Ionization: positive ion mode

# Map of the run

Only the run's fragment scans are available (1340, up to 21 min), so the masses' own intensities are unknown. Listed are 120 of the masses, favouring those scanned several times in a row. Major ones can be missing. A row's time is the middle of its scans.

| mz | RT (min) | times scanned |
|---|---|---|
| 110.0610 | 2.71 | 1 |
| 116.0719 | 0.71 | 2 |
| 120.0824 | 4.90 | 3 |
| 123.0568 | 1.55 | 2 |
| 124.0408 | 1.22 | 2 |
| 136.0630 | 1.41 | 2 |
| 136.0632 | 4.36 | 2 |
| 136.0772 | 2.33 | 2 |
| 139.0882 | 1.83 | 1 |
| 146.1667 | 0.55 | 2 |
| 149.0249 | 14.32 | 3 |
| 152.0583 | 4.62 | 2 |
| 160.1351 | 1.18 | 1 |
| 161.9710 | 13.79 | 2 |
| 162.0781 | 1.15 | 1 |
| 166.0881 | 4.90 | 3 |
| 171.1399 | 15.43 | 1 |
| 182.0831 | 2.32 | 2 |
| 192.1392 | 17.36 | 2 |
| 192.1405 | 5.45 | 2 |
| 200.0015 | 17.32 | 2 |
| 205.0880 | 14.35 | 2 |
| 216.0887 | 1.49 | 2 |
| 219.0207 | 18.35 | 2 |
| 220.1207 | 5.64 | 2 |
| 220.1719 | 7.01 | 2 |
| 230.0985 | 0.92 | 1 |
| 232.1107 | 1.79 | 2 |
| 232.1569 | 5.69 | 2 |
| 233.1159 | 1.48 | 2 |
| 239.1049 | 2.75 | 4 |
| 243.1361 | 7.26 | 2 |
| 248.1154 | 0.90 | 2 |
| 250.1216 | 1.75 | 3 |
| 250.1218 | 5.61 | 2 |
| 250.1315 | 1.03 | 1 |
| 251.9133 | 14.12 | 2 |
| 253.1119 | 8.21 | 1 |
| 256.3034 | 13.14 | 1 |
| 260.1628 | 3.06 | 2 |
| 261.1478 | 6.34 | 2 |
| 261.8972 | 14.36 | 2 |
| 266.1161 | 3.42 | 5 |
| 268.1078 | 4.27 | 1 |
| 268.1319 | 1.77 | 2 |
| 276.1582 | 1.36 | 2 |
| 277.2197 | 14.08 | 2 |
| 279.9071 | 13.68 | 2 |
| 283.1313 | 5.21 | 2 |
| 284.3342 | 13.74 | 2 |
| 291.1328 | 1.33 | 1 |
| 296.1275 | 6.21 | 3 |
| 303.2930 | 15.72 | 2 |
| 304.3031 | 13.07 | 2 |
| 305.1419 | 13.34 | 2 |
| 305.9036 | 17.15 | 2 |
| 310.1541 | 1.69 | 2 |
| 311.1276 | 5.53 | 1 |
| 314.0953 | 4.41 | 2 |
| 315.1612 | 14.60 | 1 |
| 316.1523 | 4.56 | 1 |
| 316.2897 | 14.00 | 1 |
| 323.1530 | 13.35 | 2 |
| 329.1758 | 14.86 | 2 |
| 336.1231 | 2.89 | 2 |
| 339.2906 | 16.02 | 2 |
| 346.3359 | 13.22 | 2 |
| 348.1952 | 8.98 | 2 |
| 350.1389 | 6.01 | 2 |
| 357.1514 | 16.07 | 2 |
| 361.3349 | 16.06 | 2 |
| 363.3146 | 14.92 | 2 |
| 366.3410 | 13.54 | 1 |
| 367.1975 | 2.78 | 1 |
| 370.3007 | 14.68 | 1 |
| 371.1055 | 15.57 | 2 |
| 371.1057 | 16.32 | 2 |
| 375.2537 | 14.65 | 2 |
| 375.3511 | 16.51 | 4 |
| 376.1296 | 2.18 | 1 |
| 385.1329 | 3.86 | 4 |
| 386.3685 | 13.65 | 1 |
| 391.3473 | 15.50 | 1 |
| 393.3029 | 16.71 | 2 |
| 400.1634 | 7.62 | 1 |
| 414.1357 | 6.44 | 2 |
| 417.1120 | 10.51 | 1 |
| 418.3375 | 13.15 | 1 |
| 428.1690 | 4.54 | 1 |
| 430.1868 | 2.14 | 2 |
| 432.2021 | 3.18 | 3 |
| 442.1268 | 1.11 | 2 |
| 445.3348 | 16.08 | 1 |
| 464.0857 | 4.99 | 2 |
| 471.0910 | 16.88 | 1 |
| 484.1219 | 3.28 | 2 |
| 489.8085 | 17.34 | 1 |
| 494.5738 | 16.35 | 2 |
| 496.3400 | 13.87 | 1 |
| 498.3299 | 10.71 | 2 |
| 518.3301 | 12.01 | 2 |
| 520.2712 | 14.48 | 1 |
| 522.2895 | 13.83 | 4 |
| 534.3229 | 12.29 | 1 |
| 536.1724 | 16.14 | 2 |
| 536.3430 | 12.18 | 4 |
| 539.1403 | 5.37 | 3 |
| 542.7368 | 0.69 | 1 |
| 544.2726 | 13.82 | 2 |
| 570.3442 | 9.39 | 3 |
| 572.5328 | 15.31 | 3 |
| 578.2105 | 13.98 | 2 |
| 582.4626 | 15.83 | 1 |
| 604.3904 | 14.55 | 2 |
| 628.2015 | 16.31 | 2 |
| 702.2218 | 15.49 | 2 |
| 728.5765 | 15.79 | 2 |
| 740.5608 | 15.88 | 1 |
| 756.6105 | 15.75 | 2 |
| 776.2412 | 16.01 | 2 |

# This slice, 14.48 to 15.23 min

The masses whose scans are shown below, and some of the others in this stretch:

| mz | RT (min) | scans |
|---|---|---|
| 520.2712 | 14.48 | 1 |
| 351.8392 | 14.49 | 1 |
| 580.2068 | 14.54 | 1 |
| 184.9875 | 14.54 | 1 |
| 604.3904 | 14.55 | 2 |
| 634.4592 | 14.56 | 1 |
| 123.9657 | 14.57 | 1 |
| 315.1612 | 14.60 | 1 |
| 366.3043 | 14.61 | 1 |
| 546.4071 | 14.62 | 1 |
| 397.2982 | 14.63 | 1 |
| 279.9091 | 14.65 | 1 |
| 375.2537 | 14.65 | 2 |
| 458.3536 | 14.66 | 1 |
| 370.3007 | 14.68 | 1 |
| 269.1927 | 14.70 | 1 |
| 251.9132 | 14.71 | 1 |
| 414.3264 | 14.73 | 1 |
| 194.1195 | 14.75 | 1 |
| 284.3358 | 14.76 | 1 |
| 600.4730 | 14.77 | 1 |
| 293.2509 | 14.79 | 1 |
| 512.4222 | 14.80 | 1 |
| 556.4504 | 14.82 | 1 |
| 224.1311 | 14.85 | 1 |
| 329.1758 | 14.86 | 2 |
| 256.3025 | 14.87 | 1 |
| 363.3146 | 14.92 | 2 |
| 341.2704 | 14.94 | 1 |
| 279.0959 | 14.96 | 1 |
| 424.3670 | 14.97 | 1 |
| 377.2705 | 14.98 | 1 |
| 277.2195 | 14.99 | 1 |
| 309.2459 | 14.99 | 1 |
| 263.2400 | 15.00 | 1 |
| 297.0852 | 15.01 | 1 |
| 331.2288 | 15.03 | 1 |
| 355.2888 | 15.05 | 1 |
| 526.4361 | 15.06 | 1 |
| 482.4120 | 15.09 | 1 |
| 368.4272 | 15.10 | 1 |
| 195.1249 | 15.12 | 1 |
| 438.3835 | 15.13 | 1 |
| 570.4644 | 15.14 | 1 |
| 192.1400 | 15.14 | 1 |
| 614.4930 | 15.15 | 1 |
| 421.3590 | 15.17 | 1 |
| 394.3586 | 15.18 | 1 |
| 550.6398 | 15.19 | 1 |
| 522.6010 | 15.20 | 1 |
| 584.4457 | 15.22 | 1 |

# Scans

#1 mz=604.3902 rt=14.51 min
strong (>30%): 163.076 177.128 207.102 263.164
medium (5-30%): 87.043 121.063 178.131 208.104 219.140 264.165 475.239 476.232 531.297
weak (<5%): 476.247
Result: [M+NH4]+ of C34H50O8, probably Cc1cc(CCC(=O)OCCOCCOCCOC(=O)CCc2cc(C)c(O)c(C(C)(C)C)c2)cc(C(C)(C)C)c1O. Estimated probability 0.82. Class: Benzene and substituted derivatives.
Possible structures for C34H50O8 [M+NH4]+ (probability): 0.82 Cc1cc(CCC(=O)OCCOCCOCCOC(=O)CCc2cc(C)c(O)c(C(C)(C)C)c2)cc(C(C)(C)C)c1O | 0.18 not listed
Peak assignments: 87.043 C4H7O2+ | 121.063 C8H9O+ | 163.076 C10H11O2+ | 177.128 C12H17O+ from *Cc1cc(C)c(O)c(C(C)(C)C)c1 | 207.102 C12H15O3+ | 219.140 C14H19O2+ from *C(=O)CCc1cc(C)c(O)c(C(C)(C)C)c1 | 263.164 C16H23O3+ from *CCOC(=O)CCc1cc(C)c(O)c(C(C)(C)C)c1 | 476.232 C25H34NO8+ | 531.297 C30H43O8+

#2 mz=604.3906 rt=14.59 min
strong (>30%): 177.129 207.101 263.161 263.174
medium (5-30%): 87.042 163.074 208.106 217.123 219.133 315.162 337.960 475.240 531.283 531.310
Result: Tentative composition C34H54NO8+. Estimated probability 0.75. Class: Benzene and substituted derivatives.
Peak assignments: 87.042 C4H7O2+ | 163.074 C10H11O2+ | 177.129 C12H17O+ | 207.101 C12H15O3+ | 217.123 C14H17O2+

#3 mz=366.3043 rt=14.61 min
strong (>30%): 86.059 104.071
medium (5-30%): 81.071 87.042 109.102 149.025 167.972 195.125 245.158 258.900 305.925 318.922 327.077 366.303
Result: Likely the lipid FA 18:2 amide of gamma-aminobutyric acid (C22H39NO3, [M+H]+). Estimated probability 0.75.
Peak assignments: 81.071 C6H9+ | 86.059 C4H8NO+ | 87.042 C4H7O2+ | 104.071 C4H10NO2+ | 109.102 C8H13+ | 366.303 C22H40NO3+ (precursor)

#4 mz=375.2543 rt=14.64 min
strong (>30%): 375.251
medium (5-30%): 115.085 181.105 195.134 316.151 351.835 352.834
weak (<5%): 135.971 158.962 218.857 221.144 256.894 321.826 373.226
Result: Low-mass fragments fit 115.085 C5H11N2O+. Formula: undetermined. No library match.

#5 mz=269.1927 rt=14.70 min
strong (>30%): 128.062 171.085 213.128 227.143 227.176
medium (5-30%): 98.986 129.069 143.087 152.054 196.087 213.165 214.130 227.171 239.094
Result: Tentative composition C19H25O+. Some main peaks are unassigned, so the spectrum may be mixed.

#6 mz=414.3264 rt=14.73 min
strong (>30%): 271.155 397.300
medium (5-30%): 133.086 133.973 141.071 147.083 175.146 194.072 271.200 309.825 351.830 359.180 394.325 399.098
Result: Neutral losses: NH3 to 397.300. Tentative formulas, best first: C23H44NO5+, score 0.50. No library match.

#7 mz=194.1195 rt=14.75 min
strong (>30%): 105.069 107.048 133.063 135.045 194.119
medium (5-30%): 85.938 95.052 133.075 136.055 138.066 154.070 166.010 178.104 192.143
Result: Composition C11H16NO2+; not identified further. Estimated probability 1.00.
Peak assignments: 105.069 C8H9+ | 107.048 C7H7O+ | 135.045 C8H7O2+ | 194.119 C11H16NO2+ (precursor)

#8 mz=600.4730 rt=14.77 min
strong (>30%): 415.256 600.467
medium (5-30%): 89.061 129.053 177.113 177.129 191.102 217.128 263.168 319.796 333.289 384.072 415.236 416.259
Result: Composition C30H66NO10+; not identified further.

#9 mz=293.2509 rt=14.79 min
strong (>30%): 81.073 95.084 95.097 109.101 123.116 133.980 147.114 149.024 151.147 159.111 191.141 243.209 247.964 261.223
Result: Composition C19H33O2+; not identified further. Some main peaks are unassigned, so the spectrum may be mixed.

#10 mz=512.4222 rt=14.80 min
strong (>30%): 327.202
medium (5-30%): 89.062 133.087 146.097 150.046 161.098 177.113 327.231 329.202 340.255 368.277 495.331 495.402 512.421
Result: C26H58NO8+; most likely C26H54O8 as [M+NH4]+. No structure assigned. Estimated probability 0.75.
Possible structures for C26H54O8 [M+NH4]+ (probability): 0.38 Dodecylheptaglycol, CCCCCCCCCCCCOCCOCCOCCOCCOCCOCCOCCO | 0.62 not listed
Peak assignments: 133.087 C6H13O3+ | 177.113 C8H17O4+ | 327.202 C14H31O8+ | 512.421 C26H58NO8+ (precursor)

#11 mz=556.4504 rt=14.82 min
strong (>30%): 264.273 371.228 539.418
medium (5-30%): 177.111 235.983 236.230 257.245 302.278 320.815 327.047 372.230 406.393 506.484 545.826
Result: C28H62NO9+; most likely C28H58O9 as [M+NH4]+. No structure assigned.

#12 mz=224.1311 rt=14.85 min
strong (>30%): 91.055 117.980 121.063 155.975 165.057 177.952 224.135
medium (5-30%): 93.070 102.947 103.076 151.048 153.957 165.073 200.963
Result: Tentative composition C12H18NO3+. A better scan would help confirm this. Some main peaks are unassigned, so the spectrum may be mixed.

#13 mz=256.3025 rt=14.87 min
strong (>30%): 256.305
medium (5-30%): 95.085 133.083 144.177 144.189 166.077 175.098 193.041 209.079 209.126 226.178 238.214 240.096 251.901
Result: Low-mass fragments fit 144.177 C9H22N+. Formula: undetermined. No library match.

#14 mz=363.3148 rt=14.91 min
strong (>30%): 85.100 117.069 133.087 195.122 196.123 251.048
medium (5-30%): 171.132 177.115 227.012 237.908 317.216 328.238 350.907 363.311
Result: Low-mass fragments fit 85.100 C6H13+. Formula: undetermined. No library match.

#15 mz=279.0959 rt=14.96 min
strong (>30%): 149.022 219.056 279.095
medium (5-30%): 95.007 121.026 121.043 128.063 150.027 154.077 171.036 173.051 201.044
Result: Tentative composition C18H16OP+. A better scan would help confirm this. Some main peaks are unassigned, so the spectrum may be mixed.

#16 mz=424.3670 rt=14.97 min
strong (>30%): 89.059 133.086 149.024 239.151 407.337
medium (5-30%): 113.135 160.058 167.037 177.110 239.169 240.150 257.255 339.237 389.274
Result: [M+NH4]+ of C22H46O6; probably Laureth-5, CCCCCCCCCCCCOCCOCCOCCOCCOCCO or a near isomer.

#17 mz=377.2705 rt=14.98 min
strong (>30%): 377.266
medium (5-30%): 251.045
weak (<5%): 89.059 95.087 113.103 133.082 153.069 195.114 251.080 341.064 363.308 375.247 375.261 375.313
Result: Low-mass fragments fit 95.087 C7H11+, 89.059 C4H9O2+. Formula: undetermined. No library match.

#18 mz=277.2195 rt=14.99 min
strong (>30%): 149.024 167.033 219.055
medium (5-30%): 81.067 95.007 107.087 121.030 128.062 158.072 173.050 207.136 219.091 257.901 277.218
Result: Tentative composition C18H29O2+. Some main peaks are unassigned, so the spectrum may be mixed.

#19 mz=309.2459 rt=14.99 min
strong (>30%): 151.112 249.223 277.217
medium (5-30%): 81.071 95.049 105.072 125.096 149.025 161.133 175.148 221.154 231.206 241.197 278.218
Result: Likely the lipid FA 18:3;O methyl ester (C19H32O3, [M+H]+). Estimated probability 0.74.
Peak assignments: 81.071 C6H9+ | 95.049 C6H7O+ | 105.072 C8H9+ | 125.096 C8H13O+ | 151.112 C10H15O+ | 161.133 C12H17+ | 175.148 C13H19+ | 221.154 C14H21O2+ | 241.197 C18H25+ | 249.223 C17H29O+ | 277.217 C18H29O2+

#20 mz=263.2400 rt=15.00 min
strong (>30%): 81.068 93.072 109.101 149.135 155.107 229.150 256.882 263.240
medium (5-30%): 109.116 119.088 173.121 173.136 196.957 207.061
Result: Tentative composition C18H31O+. Some main peaks are unassigned, so the spectrum may be mixed.

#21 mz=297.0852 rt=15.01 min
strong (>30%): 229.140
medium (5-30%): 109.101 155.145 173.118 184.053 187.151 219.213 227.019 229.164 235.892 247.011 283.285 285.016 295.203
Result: Formula: undetermined. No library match.

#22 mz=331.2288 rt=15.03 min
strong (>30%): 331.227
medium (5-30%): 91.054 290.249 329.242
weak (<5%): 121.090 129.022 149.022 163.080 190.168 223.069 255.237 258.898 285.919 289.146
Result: Appears at about the same time as scan 19, and together they fit one molecule, C19H32O3, as [M+H]+ there and [M+Na]+ here. So this ion is probably C19H32NaO3+.

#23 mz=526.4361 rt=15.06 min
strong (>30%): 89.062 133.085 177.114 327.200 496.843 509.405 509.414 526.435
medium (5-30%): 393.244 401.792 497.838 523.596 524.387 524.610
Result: Neutral losses: NH3 to 509.405. Formula: undetermined. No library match.

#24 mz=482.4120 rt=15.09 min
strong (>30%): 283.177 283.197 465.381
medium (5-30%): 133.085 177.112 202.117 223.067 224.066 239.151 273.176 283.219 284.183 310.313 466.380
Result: Tentative composition C25H56NO7+. This spectrum alone may not be enough to confirm it. Estimated probability 0.52.
Possible structures for C25H52O7 [M+NH4]+ (probability): 0.11 CCCCCCCCCCCCCOCCOCCOCCOCCOCCOCCO | 0.04 CCCCCCCCCCCC(C)OCCOCCOCCOCCOCCOCCO (in silico) | 0.85 not listed
Peak assignments: 239.151 C10H23O6+ | 283.177 C12H27O7+ | 465.381 C25H53O7+

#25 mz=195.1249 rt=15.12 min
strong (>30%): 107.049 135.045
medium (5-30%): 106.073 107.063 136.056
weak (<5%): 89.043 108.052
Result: Composition C8H19O5+; not identified further. Possibly formed in the source. Some main peaks are unassigned, so the spectrum may be mixed.

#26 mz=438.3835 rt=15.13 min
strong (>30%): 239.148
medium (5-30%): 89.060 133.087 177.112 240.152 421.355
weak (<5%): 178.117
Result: C23H52NO6+; most likely C23H48O6 as [M+NH4]+. No structure assigned. Estimated probability 0.91. Class: Organooxygen compounds.
Possible structures for C23H48O6 [M+NH4]+ (probability): 0.16 2-[2-[2-[2-(2-tridecoxyethoxy)ethoxy]ethoxy]ethoxy]ethanol, CCCCCCCCCCCCCOCCOCCOCCOCCOCCO | 0.12 CCCCCCCCCCCC(C)OCCOCCOCCOCCOCCO (in silico) | 0.72 not listed
Peak assignments: 239.148 C10H23O6+ | 421.355 C23H49O6+

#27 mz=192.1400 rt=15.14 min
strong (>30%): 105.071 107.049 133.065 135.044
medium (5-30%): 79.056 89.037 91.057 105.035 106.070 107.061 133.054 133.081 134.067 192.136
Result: Tentative composition C12H18NO+. Estimated probability 0.88.
Peak assignments: 79.056 C6H7+ | 89.037 C7H5+ | 105.035 C7H5O+ | 105.071 C8H9+ | 107.049 C7H7O+ | 133.065 C9H9O+ | 192.136 C12H18NO+ (precursor)

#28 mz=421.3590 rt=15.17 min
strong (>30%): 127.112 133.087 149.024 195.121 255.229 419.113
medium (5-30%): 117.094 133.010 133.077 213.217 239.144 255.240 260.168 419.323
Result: Elutes with scan 26, and together they fit one molecule, C23H48O6, as [M+NH4]+ there and [M+H]+ here. That would make the ion C23H49O6+.

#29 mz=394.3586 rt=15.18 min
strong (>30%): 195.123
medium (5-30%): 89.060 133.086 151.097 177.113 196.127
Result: C21H48NO5+; most likely C21H44O5 as [M+NH4]+. No structure assigned. Estimated probability 0.94. Class: Organooxygen compounds.
Possible structures for C21H44O5 [M+NH4]+ (probability): 0.43 2-[2-[2-(2-tridecoxyethoxy)ethoxy]ethoxy]ethanol, CCCCCCCCCCCCCOCCOCCOCCOCCO | 0.03 2-[2-[2-(2-tridecan-7-yloxyethoxy)ethoxy]ethoxy]ethanol, CCCCCCC(CCCCCC)OCCOCCOCCOCCO | 0.03 CCCCCCCCCCCC(C)OCCOCCOCCOCCO (in silico) | 0.51 not listed
Peak assignments: 151.097 C6H15O4+ | 195.123 C8H19O5+

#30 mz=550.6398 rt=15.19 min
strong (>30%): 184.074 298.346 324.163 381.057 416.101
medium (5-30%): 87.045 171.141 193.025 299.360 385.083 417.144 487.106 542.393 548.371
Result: Low-mass fragments fit 87.045 C4H7O2+. Formula: undetermined. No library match.

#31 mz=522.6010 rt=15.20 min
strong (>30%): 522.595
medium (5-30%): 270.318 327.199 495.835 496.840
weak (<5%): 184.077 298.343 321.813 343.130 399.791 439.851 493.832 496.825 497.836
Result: Tentative composition C36H76N+.

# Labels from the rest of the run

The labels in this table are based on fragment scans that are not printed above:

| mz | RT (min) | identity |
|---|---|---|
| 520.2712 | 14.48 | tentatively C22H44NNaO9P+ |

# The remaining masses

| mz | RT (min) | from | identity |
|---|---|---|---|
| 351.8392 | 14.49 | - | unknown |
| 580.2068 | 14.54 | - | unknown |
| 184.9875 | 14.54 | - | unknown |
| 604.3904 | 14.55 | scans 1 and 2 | likely Cc1cc(CCC(=O)OCCOCCOCCOC(=O)CCc2cc(C)c(O)c(C(C)(C)C)c2)cc(C(C)(C)C)c1O, C34H50O8 [M+NH4]+, usually a lab contaminant |
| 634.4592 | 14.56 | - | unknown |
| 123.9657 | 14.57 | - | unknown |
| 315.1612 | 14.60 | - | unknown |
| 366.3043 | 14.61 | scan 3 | likely FA 18:2 amide of gamma-aminobutyric acid, C22H39NO3 [M+H]+ |
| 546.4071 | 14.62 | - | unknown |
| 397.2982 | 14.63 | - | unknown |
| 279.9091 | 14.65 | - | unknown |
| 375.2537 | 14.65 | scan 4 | unknown |
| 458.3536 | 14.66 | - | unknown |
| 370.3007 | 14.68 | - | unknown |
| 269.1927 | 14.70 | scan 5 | tentatively C19H25O+ (the spectrum may be mixed) |
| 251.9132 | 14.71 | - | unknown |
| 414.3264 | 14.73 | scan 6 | unknown |
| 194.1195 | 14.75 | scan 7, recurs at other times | C11H16NO2+ (perhaps background, or a peak's tail) |
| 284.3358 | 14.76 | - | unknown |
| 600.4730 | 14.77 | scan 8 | probably C30H66NO10+ |
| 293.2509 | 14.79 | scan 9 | probably C19H33O2+ (the spectrum may be mixed) |
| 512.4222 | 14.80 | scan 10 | probably C26H54O8 [M+NH4]+ |
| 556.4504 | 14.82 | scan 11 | probably C28H58O9 [M+NH4]+ |
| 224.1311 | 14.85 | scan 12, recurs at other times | tentatively C12H18NO3+ (the spectrum may be mixed) (perhaps background, or a peak's tail) |
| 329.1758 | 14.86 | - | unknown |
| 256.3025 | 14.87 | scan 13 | unknown |
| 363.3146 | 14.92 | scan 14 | unknown |
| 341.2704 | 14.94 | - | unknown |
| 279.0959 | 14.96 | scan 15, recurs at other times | tentatively C18H16OP+ (the spectrum may be mixed) (perhaps background, or a peak's tail) |
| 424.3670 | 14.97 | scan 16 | likely Laureth-5 or an isomer, C22H46O6 [M+NH4]+, usually a lab contaminant |
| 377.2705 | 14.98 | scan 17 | unknown |
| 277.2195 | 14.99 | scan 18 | tentatively C18H29O2+ (the spectrum may be mixed) |
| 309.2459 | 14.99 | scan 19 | likely FA 18:3;O methyl ester, C19H32O3 [M+H]+ |
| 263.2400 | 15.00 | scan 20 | tentatively C18H31O+ (the spectrum may be mixed) |
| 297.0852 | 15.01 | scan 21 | unknown |
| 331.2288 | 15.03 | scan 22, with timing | probably [M+Na]+ of the molecule that gives 309.2459 (likely FA 18:3;O methyl ester) |
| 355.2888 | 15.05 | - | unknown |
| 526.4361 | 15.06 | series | likely an ethoxylated polymer, one of a series with steps of C2H4O |
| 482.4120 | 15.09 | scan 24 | tentatively C25H56NO7+, in a PEG-type series, so probably a contaminant |
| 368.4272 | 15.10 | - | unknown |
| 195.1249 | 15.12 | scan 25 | probably C8H19O5+ (the spectrum may be mixed) |
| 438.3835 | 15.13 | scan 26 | probably C23H48O6 [M+NH4]+, in a PEG-type series, so probably a contaminant |
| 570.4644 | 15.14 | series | likely an ethoxylated polymer, one of a series with steps of C2H4O |
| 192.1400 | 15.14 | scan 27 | tentatively C12H18NO+ |
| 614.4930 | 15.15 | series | likely an ethoxylated polymer, one of a series with steps of C2H4O |
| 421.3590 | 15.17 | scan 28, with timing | probably [M+H]+ of the molecule that gives 438.3835 (C23H48O6), in a PEG-type series, so probably a contaminant |
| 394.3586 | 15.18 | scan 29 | probably C21H44O5 [M+NH4]+, in a PEG-type series, so probably a contaminant |
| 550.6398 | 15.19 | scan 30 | unknown |
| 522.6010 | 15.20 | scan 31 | tentatively C36H76N+ |
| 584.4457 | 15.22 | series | likely an ethoxylated polymer, one of a series with steps of C2H4O |

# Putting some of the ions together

- At 14.99 min, 2 masses probably come from one molecule, likely FA 18:3;O methyl ester (C19H32O3): 309.2459 [M+H]+ and 331.2288 [M+Na]+.
- At 15.13 min, 2 masses probably come from one molecule, C23H48O6, in a PEG-type series, so probably a contaminant: 438.3835 [M+NH4]+ and 421.3590 [M+H]+.